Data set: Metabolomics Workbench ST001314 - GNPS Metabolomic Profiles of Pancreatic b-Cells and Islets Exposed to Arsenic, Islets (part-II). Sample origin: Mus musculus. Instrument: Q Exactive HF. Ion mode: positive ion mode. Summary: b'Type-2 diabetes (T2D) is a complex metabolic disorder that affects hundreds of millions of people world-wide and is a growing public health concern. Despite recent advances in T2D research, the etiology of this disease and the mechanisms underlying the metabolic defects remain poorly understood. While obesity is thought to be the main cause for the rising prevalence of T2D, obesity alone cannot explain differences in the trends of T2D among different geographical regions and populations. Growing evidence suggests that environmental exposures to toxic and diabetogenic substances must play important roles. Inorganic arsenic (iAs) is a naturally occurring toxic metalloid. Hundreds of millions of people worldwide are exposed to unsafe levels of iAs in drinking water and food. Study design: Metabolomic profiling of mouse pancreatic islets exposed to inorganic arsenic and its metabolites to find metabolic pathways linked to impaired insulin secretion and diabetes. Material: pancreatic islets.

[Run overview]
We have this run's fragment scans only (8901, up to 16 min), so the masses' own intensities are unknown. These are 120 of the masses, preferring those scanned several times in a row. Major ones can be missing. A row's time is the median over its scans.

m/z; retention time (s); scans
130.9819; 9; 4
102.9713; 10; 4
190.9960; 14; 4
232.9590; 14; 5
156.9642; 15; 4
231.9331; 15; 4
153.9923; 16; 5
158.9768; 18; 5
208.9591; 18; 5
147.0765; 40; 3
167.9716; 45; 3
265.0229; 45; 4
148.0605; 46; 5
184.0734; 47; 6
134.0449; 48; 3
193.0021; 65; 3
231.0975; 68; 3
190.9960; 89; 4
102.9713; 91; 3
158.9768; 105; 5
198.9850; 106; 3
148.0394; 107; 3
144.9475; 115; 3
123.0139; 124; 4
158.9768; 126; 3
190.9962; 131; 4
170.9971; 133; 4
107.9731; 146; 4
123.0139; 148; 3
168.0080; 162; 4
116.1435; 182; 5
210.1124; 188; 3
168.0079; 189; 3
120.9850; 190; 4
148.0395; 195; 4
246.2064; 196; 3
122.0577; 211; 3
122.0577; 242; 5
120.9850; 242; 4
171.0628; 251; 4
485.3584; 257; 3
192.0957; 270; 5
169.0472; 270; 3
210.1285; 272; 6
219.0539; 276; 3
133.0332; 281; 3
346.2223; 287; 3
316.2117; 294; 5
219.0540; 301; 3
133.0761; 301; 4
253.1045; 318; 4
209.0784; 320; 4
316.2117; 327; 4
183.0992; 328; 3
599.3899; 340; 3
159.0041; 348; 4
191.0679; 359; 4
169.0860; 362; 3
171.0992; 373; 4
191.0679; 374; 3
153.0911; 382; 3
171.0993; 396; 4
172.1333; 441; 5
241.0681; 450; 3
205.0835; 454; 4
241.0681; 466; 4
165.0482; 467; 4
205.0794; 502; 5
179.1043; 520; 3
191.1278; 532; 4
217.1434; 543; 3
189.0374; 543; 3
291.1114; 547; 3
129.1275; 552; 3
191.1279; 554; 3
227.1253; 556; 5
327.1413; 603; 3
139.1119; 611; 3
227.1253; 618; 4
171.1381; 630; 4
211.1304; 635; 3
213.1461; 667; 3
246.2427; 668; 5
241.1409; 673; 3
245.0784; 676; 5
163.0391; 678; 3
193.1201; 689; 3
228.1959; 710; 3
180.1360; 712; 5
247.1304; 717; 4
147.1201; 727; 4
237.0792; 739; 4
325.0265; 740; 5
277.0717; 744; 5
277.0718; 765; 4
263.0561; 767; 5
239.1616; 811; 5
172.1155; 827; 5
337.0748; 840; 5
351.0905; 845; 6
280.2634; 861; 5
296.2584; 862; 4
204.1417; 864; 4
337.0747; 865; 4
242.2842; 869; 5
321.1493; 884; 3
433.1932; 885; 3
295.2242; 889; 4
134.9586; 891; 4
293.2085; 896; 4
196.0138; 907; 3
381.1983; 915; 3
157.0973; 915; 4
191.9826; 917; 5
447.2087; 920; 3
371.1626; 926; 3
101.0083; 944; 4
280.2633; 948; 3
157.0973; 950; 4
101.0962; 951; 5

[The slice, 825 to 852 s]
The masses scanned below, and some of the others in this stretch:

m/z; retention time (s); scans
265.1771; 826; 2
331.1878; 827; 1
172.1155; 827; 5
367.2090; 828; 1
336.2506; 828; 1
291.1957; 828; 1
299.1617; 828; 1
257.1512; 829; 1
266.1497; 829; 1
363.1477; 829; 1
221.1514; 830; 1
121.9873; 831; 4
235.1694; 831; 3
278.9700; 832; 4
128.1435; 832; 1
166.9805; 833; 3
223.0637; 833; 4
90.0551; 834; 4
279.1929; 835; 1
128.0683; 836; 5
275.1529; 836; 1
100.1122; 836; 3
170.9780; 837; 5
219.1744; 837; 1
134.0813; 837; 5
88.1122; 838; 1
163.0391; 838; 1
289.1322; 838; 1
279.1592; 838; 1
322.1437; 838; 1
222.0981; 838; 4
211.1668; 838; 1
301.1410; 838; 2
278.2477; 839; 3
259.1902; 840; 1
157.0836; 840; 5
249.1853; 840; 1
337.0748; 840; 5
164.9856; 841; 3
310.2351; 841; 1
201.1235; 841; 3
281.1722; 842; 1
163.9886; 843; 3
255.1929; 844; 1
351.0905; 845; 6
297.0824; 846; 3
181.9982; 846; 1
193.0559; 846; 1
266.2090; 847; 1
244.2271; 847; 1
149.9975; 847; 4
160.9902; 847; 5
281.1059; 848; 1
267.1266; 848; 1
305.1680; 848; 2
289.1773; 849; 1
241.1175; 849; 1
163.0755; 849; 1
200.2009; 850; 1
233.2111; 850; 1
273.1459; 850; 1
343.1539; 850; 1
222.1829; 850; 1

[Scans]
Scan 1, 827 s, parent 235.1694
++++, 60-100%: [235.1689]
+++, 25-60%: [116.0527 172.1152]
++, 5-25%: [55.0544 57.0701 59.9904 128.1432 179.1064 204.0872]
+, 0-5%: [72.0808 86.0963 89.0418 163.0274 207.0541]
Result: Ion formula C15H23O2+; adduct and structure open. Possibly formed in the source.

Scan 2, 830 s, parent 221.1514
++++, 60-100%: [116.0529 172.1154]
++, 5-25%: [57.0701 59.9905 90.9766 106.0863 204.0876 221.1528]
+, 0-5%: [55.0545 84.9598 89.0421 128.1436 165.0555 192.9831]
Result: Formula: undetermined. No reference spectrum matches.

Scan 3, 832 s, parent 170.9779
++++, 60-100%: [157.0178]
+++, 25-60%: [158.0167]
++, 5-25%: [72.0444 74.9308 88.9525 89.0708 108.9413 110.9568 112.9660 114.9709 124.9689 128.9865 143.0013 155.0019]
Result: Neutral losses: C2H4O2 to 110.9568. Formula: undetermined. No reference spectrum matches.

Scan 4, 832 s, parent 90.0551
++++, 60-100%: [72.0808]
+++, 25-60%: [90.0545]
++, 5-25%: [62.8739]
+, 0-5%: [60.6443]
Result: Ion formula C3H8NO2+; adduct and structure open. A better scan would help confirm this. Some main peaks are unassigned, so the spectrum may be mixed.

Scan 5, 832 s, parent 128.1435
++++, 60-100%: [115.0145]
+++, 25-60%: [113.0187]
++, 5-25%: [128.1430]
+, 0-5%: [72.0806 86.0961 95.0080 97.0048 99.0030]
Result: Tentative composition C8H18N+. Some main peaks are unassigned, so the spectrum may be mixed.

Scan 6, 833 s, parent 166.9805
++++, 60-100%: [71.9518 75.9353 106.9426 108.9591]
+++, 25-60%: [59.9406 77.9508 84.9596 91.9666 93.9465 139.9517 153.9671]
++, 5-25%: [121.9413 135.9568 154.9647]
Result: Likely inorganic or metal-containing ion. Confidence 0.80.

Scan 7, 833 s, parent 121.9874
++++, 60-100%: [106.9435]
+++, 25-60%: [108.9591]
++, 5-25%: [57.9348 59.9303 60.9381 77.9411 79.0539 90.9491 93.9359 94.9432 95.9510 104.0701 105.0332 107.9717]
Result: Likely inorganic or metal-containing ion. Confidence 0.80.

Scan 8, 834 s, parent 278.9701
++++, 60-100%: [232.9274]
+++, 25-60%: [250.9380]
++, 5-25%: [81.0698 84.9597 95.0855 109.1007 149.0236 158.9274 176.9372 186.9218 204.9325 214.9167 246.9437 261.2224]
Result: Likely inorganic or metal-containing ion. Confidence 0.80.

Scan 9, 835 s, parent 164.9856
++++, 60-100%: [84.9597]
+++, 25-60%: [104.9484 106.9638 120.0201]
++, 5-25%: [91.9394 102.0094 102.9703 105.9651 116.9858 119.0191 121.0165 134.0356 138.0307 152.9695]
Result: Likely inorganic or metal-containing ion. Confidence 0.80.

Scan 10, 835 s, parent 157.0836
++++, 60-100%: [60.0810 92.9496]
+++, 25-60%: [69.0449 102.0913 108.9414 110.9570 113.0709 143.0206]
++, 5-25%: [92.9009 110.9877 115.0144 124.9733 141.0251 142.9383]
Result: Formula: undetermined. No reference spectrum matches.

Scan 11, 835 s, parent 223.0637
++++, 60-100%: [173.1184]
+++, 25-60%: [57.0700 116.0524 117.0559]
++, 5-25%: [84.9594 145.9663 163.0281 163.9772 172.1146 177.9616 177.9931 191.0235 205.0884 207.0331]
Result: Formula: undetermined. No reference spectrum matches.

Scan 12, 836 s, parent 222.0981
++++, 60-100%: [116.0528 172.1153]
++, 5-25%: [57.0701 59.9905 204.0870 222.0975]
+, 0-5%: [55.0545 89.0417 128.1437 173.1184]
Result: Tentatively hydroxy N,N-dibutylcarbamodithioate, CCCCN(CCCC)C(=S)SO (C9H19NOS2, [M+H]+). Confidence 0.60.
Candidates for C9H19NOS2 [M+H]+, with the chance of each: hydroxy N,N-dibutylcarbamodithioate, CCCCN(CCCC)C(=S)SO 0.60 | other 0.40
Fragment ions: 57.0701 C4H9+ | 59.9905 CH2NS+ | 116.0528 C5H10NS+ | 128.1437 C8H18N+ | 172.1153 C9H18NS+ | 204.0870 C9H18NS2+ | 222.0975 precursor

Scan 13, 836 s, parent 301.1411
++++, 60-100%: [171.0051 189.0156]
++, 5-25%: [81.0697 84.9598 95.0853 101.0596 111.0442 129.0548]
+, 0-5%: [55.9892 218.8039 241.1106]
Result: Tentative formulas, best first: C11H26O7P+, score 0.55; C16H22NaO4+, score 0.21. The first would be C11H25O7P as [M+H]+. Assuming C11H26O7P+: fragments: 189.0156 C3H10O7P+, 171.0051 C3H8O6P+, 129.0548 C6H9O3+, 111.0442 C6H7O2+, 101.0596 C5H9O2+, 95.0853 C7H11+, 81.0697 C6H9+. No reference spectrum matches.

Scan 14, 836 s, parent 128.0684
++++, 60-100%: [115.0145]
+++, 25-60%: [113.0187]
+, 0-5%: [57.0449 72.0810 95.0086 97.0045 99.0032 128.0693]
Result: Ion formula C4H11NNaO2+; adduct and structure open. Another ion of the same compound would help confirm this. Some main peaks are unassigned, so the spectrum may be mixed.

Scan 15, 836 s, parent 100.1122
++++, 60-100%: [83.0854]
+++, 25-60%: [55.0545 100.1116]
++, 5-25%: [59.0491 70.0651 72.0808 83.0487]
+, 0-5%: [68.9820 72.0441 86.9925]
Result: Tentatively Cyclohexylamine, NC1CCCCC1 (C6H13N, [M+H]+). Confidence 0.61. Likely class: Organonitrogen compounds.
Candidates for C6H13N [M+H]+, with the chance of each: Cyclohexylamine, NC1CCCCC1 0.61 | other 0.39
Fragment ions: 55.0545 C4H7+ | 70.0651 C4H8N+ | 72.0808 C4H10N+ | 83.0854 C6H11+ | 100.1116 precursor

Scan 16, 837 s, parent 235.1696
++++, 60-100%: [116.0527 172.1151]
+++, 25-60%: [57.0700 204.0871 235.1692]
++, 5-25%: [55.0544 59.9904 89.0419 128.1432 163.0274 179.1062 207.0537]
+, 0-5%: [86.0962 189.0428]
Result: Tentative composition C15H23O2+. Some main peaks are unassigned, so the spectrum may be mixed.

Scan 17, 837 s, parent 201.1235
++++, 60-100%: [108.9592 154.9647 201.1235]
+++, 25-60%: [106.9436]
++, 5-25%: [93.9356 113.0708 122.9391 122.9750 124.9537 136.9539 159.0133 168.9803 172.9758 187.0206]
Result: Likely inorganic or metal-containing ion. Confidence 0.80.

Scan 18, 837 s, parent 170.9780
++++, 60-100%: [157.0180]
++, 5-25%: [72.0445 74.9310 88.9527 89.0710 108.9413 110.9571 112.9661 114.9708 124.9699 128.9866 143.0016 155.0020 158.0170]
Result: Neutral losses: C2H4O2 to 110.9571. Formula: undetermined. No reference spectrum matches.

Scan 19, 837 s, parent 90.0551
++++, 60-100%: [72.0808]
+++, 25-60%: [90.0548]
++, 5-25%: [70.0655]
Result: Ion formula C3H8NO2+; adduct and structure open.

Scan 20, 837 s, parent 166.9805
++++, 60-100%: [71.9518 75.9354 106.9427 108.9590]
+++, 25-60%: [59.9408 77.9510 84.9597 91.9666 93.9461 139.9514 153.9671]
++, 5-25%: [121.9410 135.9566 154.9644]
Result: Likely inorganic or metal-containing ion. Confidence 0.80.

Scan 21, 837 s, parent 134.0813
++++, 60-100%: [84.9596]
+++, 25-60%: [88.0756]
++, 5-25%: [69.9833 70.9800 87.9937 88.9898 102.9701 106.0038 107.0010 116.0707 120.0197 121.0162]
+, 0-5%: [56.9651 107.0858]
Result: Ion formula C5H12NO3+; adduct and structure open. A better scan would help confirm this. Some main peaks are unassigned, so the spectrum may be mixed.

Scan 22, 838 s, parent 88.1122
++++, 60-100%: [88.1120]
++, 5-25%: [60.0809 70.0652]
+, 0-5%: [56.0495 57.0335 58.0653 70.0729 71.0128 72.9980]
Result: Ion C5H14N+, likely [M+H]+ of C5H13N; structure open.

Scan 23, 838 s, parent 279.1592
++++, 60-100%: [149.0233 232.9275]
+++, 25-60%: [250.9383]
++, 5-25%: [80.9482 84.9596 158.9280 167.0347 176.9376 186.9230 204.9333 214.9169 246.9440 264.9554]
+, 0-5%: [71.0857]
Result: Ion C16H23O4+, likely [M+H]+ of C16H22O4; structure open. Some main peaks are unassigned, so the spectrum may be mixed.

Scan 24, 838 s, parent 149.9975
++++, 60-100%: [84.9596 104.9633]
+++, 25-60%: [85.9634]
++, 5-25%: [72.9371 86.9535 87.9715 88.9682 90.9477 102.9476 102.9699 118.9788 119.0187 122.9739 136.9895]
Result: Likely inorganic or metal-containing ion. Confidence 0.80.

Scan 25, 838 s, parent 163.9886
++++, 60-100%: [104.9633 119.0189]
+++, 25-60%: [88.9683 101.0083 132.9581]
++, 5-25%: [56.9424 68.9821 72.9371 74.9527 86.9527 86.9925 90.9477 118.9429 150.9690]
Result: Likely inorganic or metal-containing ion. Confidence 0.80.

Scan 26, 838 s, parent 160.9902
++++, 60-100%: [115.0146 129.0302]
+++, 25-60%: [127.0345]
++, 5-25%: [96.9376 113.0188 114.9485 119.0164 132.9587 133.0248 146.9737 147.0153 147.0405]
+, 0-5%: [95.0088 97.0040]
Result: Probably not a sample metabolite as such: magnesium adduct ion, MgC7H5OS+. Confidence 0.63.

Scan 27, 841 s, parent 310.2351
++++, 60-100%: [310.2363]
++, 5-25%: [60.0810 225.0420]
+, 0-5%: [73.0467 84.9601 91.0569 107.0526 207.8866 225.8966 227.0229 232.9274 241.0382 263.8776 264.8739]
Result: Ion formula C16H33NNaO3+; adduct and structure open. Another ion of the same compound would help confirm this.

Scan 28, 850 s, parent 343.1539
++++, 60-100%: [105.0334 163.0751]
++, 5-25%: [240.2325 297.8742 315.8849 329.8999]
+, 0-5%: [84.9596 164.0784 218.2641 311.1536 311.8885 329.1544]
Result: Tentative formulas, best first: C20H23O5+, score 0.62. Assuming C20H23O5+: fragment formulas: 163.0751 C10H11O2+, 105.0334 C7H5O+. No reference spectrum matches.

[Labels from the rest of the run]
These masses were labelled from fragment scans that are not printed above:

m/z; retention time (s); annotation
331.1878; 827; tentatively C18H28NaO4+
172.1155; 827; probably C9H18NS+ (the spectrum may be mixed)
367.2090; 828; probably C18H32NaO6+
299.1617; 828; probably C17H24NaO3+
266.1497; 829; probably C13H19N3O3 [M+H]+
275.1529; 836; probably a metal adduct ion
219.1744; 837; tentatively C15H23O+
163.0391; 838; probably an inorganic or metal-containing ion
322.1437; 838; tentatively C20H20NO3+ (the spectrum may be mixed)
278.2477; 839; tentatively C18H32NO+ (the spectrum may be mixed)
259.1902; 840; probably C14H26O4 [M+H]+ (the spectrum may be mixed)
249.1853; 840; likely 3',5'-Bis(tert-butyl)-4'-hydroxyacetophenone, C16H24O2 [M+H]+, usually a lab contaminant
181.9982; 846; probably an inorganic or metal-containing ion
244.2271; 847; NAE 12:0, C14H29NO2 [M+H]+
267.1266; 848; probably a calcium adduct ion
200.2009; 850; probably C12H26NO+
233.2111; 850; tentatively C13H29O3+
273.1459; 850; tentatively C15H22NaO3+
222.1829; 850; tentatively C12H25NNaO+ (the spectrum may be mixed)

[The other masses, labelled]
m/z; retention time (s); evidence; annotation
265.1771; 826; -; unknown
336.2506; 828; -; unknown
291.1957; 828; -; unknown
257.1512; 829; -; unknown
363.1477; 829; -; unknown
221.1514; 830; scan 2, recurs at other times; unknown (perhaps background, or a peak's tail)
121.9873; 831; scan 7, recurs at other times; probably an inorganic or metal-containing ion (perhaps background, or a peak's tail)
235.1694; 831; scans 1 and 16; probably C15H23O2+
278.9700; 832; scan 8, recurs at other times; probably an inorganic or metal-containing ion (perhaps background, or a peak's tail)
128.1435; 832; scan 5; tentatively C8H18N+ (the spectrum may be mixed)
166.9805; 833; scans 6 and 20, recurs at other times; probably an inorganic or metal-containing ion (perhaps background, or a peak's tail)
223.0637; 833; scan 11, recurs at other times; unknown (perhaps background, or a peak's tail)
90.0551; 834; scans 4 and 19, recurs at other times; probably C3H8NO2+ (the spectrum may be mixed) (perhaps background, or a peak's tail)
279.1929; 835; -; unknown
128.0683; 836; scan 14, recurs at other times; probably C4H11NNaO2+ (the spectrum may be mixed) (perhaps background, or a peak's tail)
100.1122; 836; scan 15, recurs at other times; tentatively Cyclohexylamine, C6H13N [M+H]+, usually a lab contaminant (perhaps background, or a peak's tail)
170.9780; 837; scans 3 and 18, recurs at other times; unknown (perhaps background, or a peak's tail)
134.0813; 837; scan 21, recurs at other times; probably C5H12NO3+ (the spectrum may be mixed) (perhaps background, or a peak's tail)
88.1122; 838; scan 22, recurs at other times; probably C5H13N [M+H]+ (perhaps background, or a peak's tail)
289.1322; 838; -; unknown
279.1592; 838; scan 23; probably C16H22O4 [M+H]+ (the spectrum may be mixed)
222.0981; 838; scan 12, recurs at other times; tentatively hydroxy N,N-dibutylcarbamodithioate, C9H19NOS2 [M+H]+, usually a lab contaminant (perhaps background, or a peak's tail)
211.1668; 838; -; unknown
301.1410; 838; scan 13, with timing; probably [M+Na]+ of the molecule that gives 279.1592 (C16H22O4)
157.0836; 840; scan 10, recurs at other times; unknown (perhaps background, or a peak's tail)
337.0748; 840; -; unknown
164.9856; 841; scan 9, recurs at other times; probably an inorganic or metal-containing ion (perhaps background, or a peak's tail)
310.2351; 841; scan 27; probably C16H33NNaO3+
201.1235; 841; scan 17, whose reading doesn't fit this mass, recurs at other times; unknown (perhaps background, or a peak's tail)
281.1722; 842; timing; probably [M+Na]+ of the molecule that gives 259.1902 (C14H26O4)
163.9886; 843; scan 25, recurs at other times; probably an inorganic or metal-containing ion (perhaps background, or a peak's tail)
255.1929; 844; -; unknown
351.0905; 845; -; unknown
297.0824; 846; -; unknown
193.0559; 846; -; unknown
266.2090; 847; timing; probably [M+Na]+ of the molecule that gives 244.2271 (NAE 12:0)
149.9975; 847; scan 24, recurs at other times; probably an inorganic or metal-containing ion (perhaps background, or a peak's tail)
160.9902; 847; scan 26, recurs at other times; probably a magnesium adduct ion (perhaps background, or a peak's tail)
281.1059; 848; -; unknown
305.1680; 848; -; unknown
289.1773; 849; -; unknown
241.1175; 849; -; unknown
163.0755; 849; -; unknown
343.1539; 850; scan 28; unknown

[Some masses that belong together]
- At 838 s, 2 masses probably come from one molecule, C16H22O4: 279.1592 [M+H]+ and 301.1410 [M+Na]+.
- At 840 s, 2 masses probably come from one molecule, C14H26O4: 259.1902 [M+H]+ and 281.1722 [M+Na]+.
- At 847 s, 2 masses probably come from one molecule, NAE 12:0 (C14H29NO2): 244.2271 [M+H]+ and 266.2090 [M+Na]+.